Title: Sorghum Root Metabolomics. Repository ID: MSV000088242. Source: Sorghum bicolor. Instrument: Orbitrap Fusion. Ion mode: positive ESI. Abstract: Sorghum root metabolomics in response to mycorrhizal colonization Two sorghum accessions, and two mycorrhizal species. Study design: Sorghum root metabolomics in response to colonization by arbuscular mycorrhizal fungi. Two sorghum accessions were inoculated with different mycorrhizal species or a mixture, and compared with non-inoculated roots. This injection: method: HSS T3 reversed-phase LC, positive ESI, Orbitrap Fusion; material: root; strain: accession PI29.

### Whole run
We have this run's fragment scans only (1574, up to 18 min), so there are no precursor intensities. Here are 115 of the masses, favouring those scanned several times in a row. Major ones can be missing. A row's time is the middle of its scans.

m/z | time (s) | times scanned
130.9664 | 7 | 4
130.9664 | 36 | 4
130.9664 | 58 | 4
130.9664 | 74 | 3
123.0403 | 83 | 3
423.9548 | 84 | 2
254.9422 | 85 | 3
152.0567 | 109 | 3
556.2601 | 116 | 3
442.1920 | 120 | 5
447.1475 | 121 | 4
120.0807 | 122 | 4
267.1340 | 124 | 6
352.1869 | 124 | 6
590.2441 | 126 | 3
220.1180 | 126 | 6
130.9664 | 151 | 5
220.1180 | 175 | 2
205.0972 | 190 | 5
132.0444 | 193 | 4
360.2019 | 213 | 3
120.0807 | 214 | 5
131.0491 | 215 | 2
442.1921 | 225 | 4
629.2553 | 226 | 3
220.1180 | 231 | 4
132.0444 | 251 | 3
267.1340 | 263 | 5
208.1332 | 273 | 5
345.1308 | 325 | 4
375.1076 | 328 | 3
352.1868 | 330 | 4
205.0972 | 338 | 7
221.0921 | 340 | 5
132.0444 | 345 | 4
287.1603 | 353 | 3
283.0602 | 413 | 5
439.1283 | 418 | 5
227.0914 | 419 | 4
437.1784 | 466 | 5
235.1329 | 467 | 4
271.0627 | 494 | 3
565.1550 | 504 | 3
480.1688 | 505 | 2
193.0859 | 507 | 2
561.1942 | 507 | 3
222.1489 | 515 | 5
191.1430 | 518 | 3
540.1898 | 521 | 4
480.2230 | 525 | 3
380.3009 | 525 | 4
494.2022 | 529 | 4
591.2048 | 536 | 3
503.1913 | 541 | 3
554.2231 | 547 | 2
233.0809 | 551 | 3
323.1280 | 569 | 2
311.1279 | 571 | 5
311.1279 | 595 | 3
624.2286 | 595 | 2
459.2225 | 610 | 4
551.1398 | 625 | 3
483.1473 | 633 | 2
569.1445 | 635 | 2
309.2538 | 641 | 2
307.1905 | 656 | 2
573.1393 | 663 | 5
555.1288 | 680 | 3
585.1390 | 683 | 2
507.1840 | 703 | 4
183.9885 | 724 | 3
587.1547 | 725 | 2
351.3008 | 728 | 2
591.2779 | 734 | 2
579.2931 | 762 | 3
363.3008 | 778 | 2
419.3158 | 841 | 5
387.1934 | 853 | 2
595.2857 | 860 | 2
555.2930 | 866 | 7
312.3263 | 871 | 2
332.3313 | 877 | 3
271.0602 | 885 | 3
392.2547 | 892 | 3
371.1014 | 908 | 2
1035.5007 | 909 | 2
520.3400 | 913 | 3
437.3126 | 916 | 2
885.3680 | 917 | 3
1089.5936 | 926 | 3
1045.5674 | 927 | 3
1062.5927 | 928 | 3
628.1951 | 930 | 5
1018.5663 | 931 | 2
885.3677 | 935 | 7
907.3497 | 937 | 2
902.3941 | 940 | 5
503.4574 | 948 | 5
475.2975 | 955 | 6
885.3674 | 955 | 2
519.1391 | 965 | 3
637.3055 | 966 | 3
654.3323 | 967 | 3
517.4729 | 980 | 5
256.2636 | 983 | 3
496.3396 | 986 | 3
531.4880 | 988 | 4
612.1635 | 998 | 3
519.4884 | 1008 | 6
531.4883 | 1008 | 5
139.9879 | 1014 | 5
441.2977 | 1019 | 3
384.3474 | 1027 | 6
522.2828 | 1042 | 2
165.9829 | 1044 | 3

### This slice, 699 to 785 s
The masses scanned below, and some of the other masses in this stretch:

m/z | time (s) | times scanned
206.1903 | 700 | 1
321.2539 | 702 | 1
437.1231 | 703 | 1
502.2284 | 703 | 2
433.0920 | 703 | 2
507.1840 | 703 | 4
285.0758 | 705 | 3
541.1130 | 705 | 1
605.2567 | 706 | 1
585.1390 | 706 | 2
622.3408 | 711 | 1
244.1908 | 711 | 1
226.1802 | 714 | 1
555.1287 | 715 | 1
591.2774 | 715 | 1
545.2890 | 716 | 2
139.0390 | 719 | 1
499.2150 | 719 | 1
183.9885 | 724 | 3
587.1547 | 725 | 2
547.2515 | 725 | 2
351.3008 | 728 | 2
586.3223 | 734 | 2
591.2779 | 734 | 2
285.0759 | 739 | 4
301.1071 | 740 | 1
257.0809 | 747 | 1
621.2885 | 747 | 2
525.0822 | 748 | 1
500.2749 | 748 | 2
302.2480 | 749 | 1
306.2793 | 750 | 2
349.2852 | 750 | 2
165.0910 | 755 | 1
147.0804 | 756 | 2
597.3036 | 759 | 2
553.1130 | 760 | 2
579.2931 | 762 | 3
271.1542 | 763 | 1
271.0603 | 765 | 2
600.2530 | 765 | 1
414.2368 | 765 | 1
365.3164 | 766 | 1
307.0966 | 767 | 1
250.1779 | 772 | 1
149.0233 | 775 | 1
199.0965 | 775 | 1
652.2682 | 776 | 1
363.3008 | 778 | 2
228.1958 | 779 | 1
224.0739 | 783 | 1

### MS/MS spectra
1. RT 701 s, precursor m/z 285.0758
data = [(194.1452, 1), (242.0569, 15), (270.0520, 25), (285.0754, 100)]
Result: Ion formula C16H13O5+; adduct and structure open. May be an in-source fragment.
Peak assignments: 242.0569 = C14H10O4+•; 270.0520 = C15H10O5+•; 285.0754 = precursor

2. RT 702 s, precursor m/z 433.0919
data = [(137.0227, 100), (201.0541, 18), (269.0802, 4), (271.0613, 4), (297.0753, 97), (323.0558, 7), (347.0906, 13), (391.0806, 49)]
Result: Ion C24H17O8+, likely [M+H]+ of C24H16O8; structure open.
Peak assignments: 137.0227 = C7H5O3+; 201.0541 = C12H9O3+; 269.0802 = C16H13O4+; 297.0753 = C17H13O5+; 347.0906 = C21H15O5+; 391.0806 = C22H15O7+

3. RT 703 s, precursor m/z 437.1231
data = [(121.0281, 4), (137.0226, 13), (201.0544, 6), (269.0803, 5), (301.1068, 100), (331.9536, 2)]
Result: Formula C24H20O8 ([M+H]+), rings plus double bonds: 15. No structure assigned.
Peak assignments: 121.0281 = C7H5O2+; 137.0226 = C7H5O3+; 201.0544 = C12H9O3+; 269.0803 = C16H13O4+; 301.1068 = C17H17O5+

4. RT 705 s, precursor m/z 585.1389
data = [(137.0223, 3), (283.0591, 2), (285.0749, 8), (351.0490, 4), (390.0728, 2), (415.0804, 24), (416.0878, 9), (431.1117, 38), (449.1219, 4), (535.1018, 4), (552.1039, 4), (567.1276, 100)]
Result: Ion C32H25O11+, likely [M+H]+ of C32H24O11; structure open.
Peak assignments: 285.0749 = C16H13O5+; 415.0804 = C24H15O7+; 431.1117 = C25H19O7+; 535.1018 = C31H19O9+; 567.1276 = C32H23O10+

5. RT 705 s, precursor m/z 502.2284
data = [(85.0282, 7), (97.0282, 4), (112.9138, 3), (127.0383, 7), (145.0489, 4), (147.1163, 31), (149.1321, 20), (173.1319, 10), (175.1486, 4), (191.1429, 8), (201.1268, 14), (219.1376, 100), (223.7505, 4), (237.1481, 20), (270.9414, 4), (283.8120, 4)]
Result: Ion C23H36NO11+, likely [M+NH4]+ of C23H32O11; structure open.
Peak assignments: 85.0282 = C4H5O2+; 127.0383 = C6H7O3+; 147.1163 = C11H15+; 149.1321 = C11H17+; 173.1319 = C13H17+; 191.1429 = C13H19O+; 201.1268 = C14H17O+; 219.1376 = C14H19O2+; 237.1481 = C14H21O3+

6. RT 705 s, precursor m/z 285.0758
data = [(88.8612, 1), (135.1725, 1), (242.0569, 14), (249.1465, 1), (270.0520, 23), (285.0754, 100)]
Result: Ion formula C16H13O5+; adduct and structure open. May be an in-source fragment.
Peak assignments: 242.0569 = C14H10O4+•; 270.0520 = C15H10O5+•; 285.0754 = precursor

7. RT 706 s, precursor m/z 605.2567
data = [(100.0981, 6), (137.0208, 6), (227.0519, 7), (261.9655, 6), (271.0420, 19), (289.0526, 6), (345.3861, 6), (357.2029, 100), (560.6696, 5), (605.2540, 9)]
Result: Ion C29H42NaO12+, likely [M+Na]+ of C29H42O12; structure open. Class: Prenol lipids.
Peak assignments: 137.0208 = C5H6NaO3+; 227.0519 = C8H12NaO6+; 271.0420 = C9H12NaO8+; 289.0526 = C9H14NaO9+; 357.2029 = C20H30NaO4+; 605.2540 = precursor

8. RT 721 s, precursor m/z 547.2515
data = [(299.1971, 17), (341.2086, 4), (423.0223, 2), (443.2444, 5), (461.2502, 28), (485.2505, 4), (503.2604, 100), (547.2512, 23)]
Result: Ion C27H40NaO10+, likely [M+Na]+ of C27H40O10; structure open.
Peak assignments: 299.1971 = C18H28NaO2+; 461.2502 = C24H38NaO7+; 503.2604 = C26H40NaO8+; 547.2512 = precursor

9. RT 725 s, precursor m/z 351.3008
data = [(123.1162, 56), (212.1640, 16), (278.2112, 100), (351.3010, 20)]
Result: Ion C21H39N2O2+, likely [M+H]+ of C21H38N2O2; structure open.
Ranked candidates for C21H38N2O2 [M+H]+: 0.23 CCCCCCCCC1CC(=O)N(C2CC(C)(C)NC(C)(C)C2)C1=O; 0.05 CCC1C(=O)N(C2CC(C)(C)NC(C)(C)C2)C(=O)C1C(C)(CC)CC; 0.04 CCC(C)(C)CC1C(=O)N(C2CC(C)(C)NC(C)(C)C2)C(=O)C1(C)C; 0.68 none of these
Peak assignments: 123.1162 = C9H15+; 212.1640 = C12H22NO2+; 278.2112 = C17H28NO2+; 351.3010 = precursor

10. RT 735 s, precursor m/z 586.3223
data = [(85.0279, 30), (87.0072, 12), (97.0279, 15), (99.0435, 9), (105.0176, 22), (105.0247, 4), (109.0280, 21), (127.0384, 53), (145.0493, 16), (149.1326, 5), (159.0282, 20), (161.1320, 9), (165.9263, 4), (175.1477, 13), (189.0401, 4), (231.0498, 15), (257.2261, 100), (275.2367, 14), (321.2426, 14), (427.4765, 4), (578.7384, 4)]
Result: Ion C29H48NO11+, likely [M+NH4]+ of C29H44O11; structure open.
Peak assignments: 85.0279 = C4H5O2+; 87.0072 = C3H3O3+; 97.0279 = C5H5O2+; 99.0435 = C5H7O2+; 105.0176 = C3H5O4+; 109.0280 = C6H5O2+; 127.0384 = C6H7O3+; 145.0493 = C6H9O4+; 149.1326 = C11H17+; 159.0282 = C6H7O5+; 161.1320 = C12H17+; 175.1477 = C13H19+; 231.0498 = C9H11O7+; 257.2261 = C19H29+; 275.2367 = C19H31O+

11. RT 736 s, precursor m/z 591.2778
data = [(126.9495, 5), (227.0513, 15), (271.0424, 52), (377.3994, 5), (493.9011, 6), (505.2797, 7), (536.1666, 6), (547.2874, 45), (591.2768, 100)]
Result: Appears at about the same time as scan 10, and together they fit one molecule, C29H44O11, as [M+NH4]+ there and [M+Na]+ here. So this ion is probably C29H44NaO11+.
Peak assignments: 227.0513 = C8H12NaO6+; 271.0424 = C9H12NaO8+; 547.2874 = C28H44NaO9+; 591.2768 = precursor

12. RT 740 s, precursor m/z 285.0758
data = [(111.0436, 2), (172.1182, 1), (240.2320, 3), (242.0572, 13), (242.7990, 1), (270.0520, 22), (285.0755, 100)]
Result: Ion formula C16H13O5+; adduct and structure open.
Peak assignments: 111.0436 = C6H7O2+; 242.0572 = C14H10O4+•; 270.0520 = C15H10O5+•; 285.0755 = precursor

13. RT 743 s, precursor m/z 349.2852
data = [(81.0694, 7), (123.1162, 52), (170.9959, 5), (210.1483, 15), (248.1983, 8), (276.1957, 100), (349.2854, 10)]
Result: Ion C21H37N2O2+, likely [M+H]+ of C21H36N2O2; structure open.
Peak assignments: 81.0694 = C6H9+; 123.1162 = C9H15+; 210.1483 = C12H20NO2+; 276.1957 = C17H26NO2+; 349.2854 = precursor

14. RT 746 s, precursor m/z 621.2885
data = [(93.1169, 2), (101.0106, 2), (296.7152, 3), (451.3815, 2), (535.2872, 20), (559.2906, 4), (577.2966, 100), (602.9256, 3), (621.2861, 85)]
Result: Ion C30H46NaO12+, likely [M+Na]+ of C30H46O12; structure open.
Peak assignments: 577.2966 = C29H46NaO10+; 621.2861 = precursor

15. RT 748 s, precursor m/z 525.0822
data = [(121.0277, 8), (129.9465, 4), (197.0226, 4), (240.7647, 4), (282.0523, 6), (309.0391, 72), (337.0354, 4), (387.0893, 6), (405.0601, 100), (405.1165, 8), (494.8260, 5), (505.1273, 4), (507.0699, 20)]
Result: Ion C29H17O10+, likely [M+H]+ of C29H16O10; structure open.
Ranked candidates for C29H16O10 [M+H]+: 0.10 Cc1cc(O)c2c(c1)C(=O)c1c(c(O)cc(O)c1-c1c(O)cc(O)c3c1C(=O)c1cccc(O)c1C3=O)C2=O (in silico); 0.08 Cc1cc(O)c2c(c1)C(=O)c1cc(O)c(-c3c(O)cc4c(c3O)C(=O)c3c(O)cccc3C4=O)c(O)c1C2=O (in silico); 0.82 none of these
Peak assignments: 121.0277 = C7H5O2+; 309.0391 = C17H9O6+; 405.0601 = C22H13O8+; 507.0699 = C29H15O9+

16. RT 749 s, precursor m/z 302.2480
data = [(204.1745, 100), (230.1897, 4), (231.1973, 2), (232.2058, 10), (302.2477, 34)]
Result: Ion formula C20H32NO+; adduct and structure open.
Peak assignments: 204.1745 = C14H22N+; 232.2058 = C16H26N+; 302.2477 = precursor

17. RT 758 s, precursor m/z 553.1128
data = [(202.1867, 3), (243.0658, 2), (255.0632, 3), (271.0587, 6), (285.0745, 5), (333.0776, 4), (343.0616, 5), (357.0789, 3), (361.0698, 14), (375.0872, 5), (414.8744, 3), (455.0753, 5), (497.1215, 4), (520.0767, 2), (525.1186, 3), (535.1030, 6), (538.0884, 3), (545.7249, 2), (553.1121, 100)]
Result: Level 4: C22H15F2N10O6+.
Peak assignments: 497.1215 = C20H15F2N10O4+; 520.0767 = C21H10F2N10O5+•; 525.1186 = C21H15F2N10O5+; 535.1030 = C22H13F2N10O5+; 538.0884 = C21H12F2N10O6+•; 553.1121 = precursor

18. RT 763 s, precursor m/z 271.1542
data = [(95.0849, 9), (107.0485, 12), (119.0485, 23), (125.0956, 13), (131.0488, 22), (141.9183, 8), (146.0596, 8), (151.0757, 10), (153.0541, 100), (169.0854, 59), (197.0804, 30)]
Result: Ion C14H23O5+, likely [M+H]+ of C14H22O5; structure open.
Peak assignments: 95.0849 = C7H11+; 107.0485 = C7H7O+; 119.0485 = C8H7O+; 125.0956 = C8H13O+; 131.0488 = C9H7O+; 151.0757 = C9H11O2+; 153.0541 = C8H9O3+; 169.0854 = C9H13O3+; 197.0804 = C10H13O4+

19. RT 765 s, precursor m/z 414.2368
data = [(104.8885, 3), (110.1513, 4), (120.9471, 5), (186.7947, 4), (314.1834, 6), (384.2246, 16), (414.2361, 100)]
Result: Ion C21H33N3NaO4+, likely [M+Na]+ of C21H33N3O4; structure open. Another ion of the same compound would help confirm this.
Peak assignments: 314.1834 = C16H25N3NaO2+; 384.2246 = C20H31N3NaO3+; 414.2361 = precursor

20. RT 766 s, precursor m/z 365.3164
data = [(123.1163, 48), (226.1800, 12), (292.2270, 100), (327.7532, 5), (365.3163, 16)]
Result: Ion C22H41N2O2+, likely [M+H]+ of C22H40N2O2; structure open.
Ranked candidates for C22H40N2O2 [M+H]+: 0.06 CCC(C)(CC)C1C(=O)N(C2CC(C)(C)NC(C)(C)C2)C(=O)C1C(C)C; 0.04 CCCCCCCCCC1CC(=O)N(C2CC(C)(C)NC(C)(C)C2)C1=O (in silico); 0.90 none of these
Peak assignments: 123.1163 = C9H15+; 226.1800 = C13H24NO2+; 292.2270 = C18H30NO2+; 365.3163 = precursor

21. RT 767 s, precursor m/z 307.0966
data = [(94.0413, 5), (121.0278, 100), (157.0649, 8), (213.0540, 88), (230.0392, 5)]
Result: Ion C19H15O4+, likely [M+H]+ of C19H14O4; structure open. Class: Benzene and substituted derivatives.
Ranked candidates for C19H14O4 [M+H]+: 0.11 O=C(c1ccc(O)cc1)c1ccc(O)cc1-c1ccc(O)cc1; 0.04 [4-(4-hydroxyphenoxy)phenyl]-(4-hydroxyphenyl)methanone, O=C(c1ccc(O)cc1)c1ccc(Oc2ccc(O)cc2)cc1; 0.03 O=C(c1ccc(O)cc1)c1ccc(O)c(-c2ccc(O)cc2)c1; 0.82 none of these
Peak assignments: 121.0278 = C7H5O2+; 157.0649 = C11H9O+; 213.0540 = C13H9O3+

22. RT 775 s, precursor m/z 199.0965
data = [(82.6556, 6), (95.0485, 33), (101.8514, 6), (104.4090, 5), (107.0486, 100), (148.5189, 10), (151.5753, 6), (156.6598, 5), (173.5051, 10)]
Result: Ion formula C10H15O4+; adduct and structure open.
Peak assignments: 95.0485 = C6H7O+; 107.0486 = C7H7O+

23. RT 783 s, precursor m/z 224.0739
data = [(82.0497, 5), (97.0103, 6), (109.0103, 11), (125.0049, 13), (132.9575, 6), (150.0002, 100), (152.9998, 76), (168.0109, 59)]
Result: Ion C11H14NO2S+, likely [M+H]+ of C11H13NO2S; structure open. Class: Benzothiazoles.
Ranked candidates for C11H13NO2S [M+H]+: 0.20 2-butyl-1-oxo-1,2-benzothiazol-3-one, CCCCN1C(=O)c2ccccc2S1=O; 0.05 2-tert-butyl-1-oxo-1,2-benzothiazol-3-one, CC(C)(C)N1C(=O)c2ccccc2S1=O; 0.75 none of these
Peak assignments: 97.0103 = C5H5S+; 109.0103 = C6H5S+; 125.0049 = C6H5OS+; 150.0002 = C7H4NOS+; 152.9998 = C7H5O2S+; 168.0109 = C7H6NO2S+

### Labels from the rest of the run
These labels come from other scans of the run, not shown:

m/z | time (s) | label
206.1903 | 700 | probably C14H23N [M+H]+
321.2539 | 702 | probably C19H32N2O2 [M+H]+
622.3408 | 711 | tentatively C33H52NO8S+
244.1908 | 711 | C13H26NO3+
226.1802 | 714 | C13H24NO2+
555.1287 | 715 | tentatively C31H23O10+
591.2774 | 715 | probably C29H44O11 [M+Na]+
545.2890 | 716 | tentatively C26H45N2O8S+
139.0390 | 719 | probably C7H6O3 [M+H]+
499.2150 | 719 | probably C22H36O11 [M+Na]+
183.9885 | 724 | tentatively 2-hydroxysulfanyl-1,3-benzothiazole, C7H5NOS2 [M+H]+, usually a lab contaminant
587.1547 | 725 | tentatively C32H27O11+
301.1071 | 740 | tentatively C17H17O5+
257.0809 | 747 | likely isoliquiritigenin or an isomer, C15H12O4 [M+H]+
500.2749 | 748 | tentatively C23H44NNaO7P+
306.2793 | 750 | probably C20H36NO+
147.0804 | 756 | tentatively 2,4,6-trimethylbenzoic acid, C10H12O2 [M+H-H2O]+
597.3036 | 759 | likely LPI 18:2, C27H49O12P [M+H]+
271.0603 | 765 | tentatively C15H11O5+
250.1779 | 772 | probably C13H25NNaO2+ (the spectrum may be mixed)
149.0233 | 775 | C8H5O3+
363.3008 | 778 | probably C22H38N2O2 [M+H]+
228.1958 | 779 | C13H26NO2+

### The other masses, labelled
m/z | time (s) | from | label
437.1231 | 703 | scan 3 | probably C24H20O8 [M+H]+
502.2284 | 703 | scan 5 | probably C23H32O11 [M+NH4]+
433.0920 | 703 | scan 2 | probably C24H16O8 [M+H]+
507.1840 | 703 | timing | probably [M+Na]+ of the molecule that gives 502.2284 (C23H32O11)
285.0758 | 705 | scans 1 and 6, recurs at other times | C16H13O5+ (perhaps background, or a peak's tail)
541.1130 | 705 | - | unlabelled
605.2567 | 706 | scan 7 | probably C29H42O12 [M+Na]+
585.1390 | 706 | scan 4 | probably C32H24O11 [M+H]+
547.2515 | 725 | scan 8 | probably C27H40O10 [M+Na]+
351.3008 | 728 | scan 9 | probably C21H38N2O2 [M+H]+
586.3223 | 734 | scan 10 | probably C29H44O11 [M+NH4]+
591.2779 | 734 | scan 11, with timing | probably [M+Na]+ of the molecule that gives 586.3223 (C29H44O11)
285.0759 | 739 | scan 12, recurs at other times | C16H13O5+ (perhaps background, or a peak's tail)
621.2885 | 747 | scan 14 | probably C30H46O12 [M+Na]+
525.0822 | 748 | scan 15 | probably C29H16O10 [M+H]+
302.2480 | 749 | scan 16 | C20H32NO+
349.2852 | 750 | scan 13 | probably C21H36N2O2 [M+H]+
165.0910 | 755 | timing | probably [M+H]+ of the molecule that gives 147.0804 (tentatively 2,4,6-trimethylbenzoic acid)
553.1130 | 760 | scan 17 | C22H15F2N10O6+
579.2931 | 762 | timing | probably [M+H-H2O]+ of the molecule that gives 597.3036 (likely LPI 18:2)
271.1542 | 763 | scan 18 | probably C14H22O5 [M+H]+
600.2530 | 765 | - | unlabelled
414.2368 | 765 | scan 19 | probably C21H33N3O4 [M+Na]+
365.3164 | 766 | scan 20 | probably C22H40N2O2 [M+H]+
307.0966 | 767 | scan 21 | probably C19H14O4 [M+H]+
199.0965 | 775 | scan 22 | C10H15O4+
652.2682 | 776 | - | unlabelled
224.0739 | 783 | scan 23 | probably C11H13NO2S [M+H]+

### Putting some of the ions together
- At 703 s, 2 masses probably come from one molecule, C23H32O11: 502.2284 [M+NH4]+ and 507.1840 [M+Na]+.
- At 734 s, 2 masses probably come from one molecule, C29H44O11: 586.3223 [M+NH4]+ and 591.2779 [M+Na]+.
- At 756 s, 2 masses probably come from one molecule, tentatively 2,4,6-trimethylbenzoic acid (C10H12O2): 147.0804 [M+H-H2O]+ and 165.0910 [M+H]+.
- At 759 s, 2 masses probably come from one molecule, likely LPI 18:2 (C27H49O12P): 597.3036 [M+H]+ and 579.2931 [M+H-H2O]+.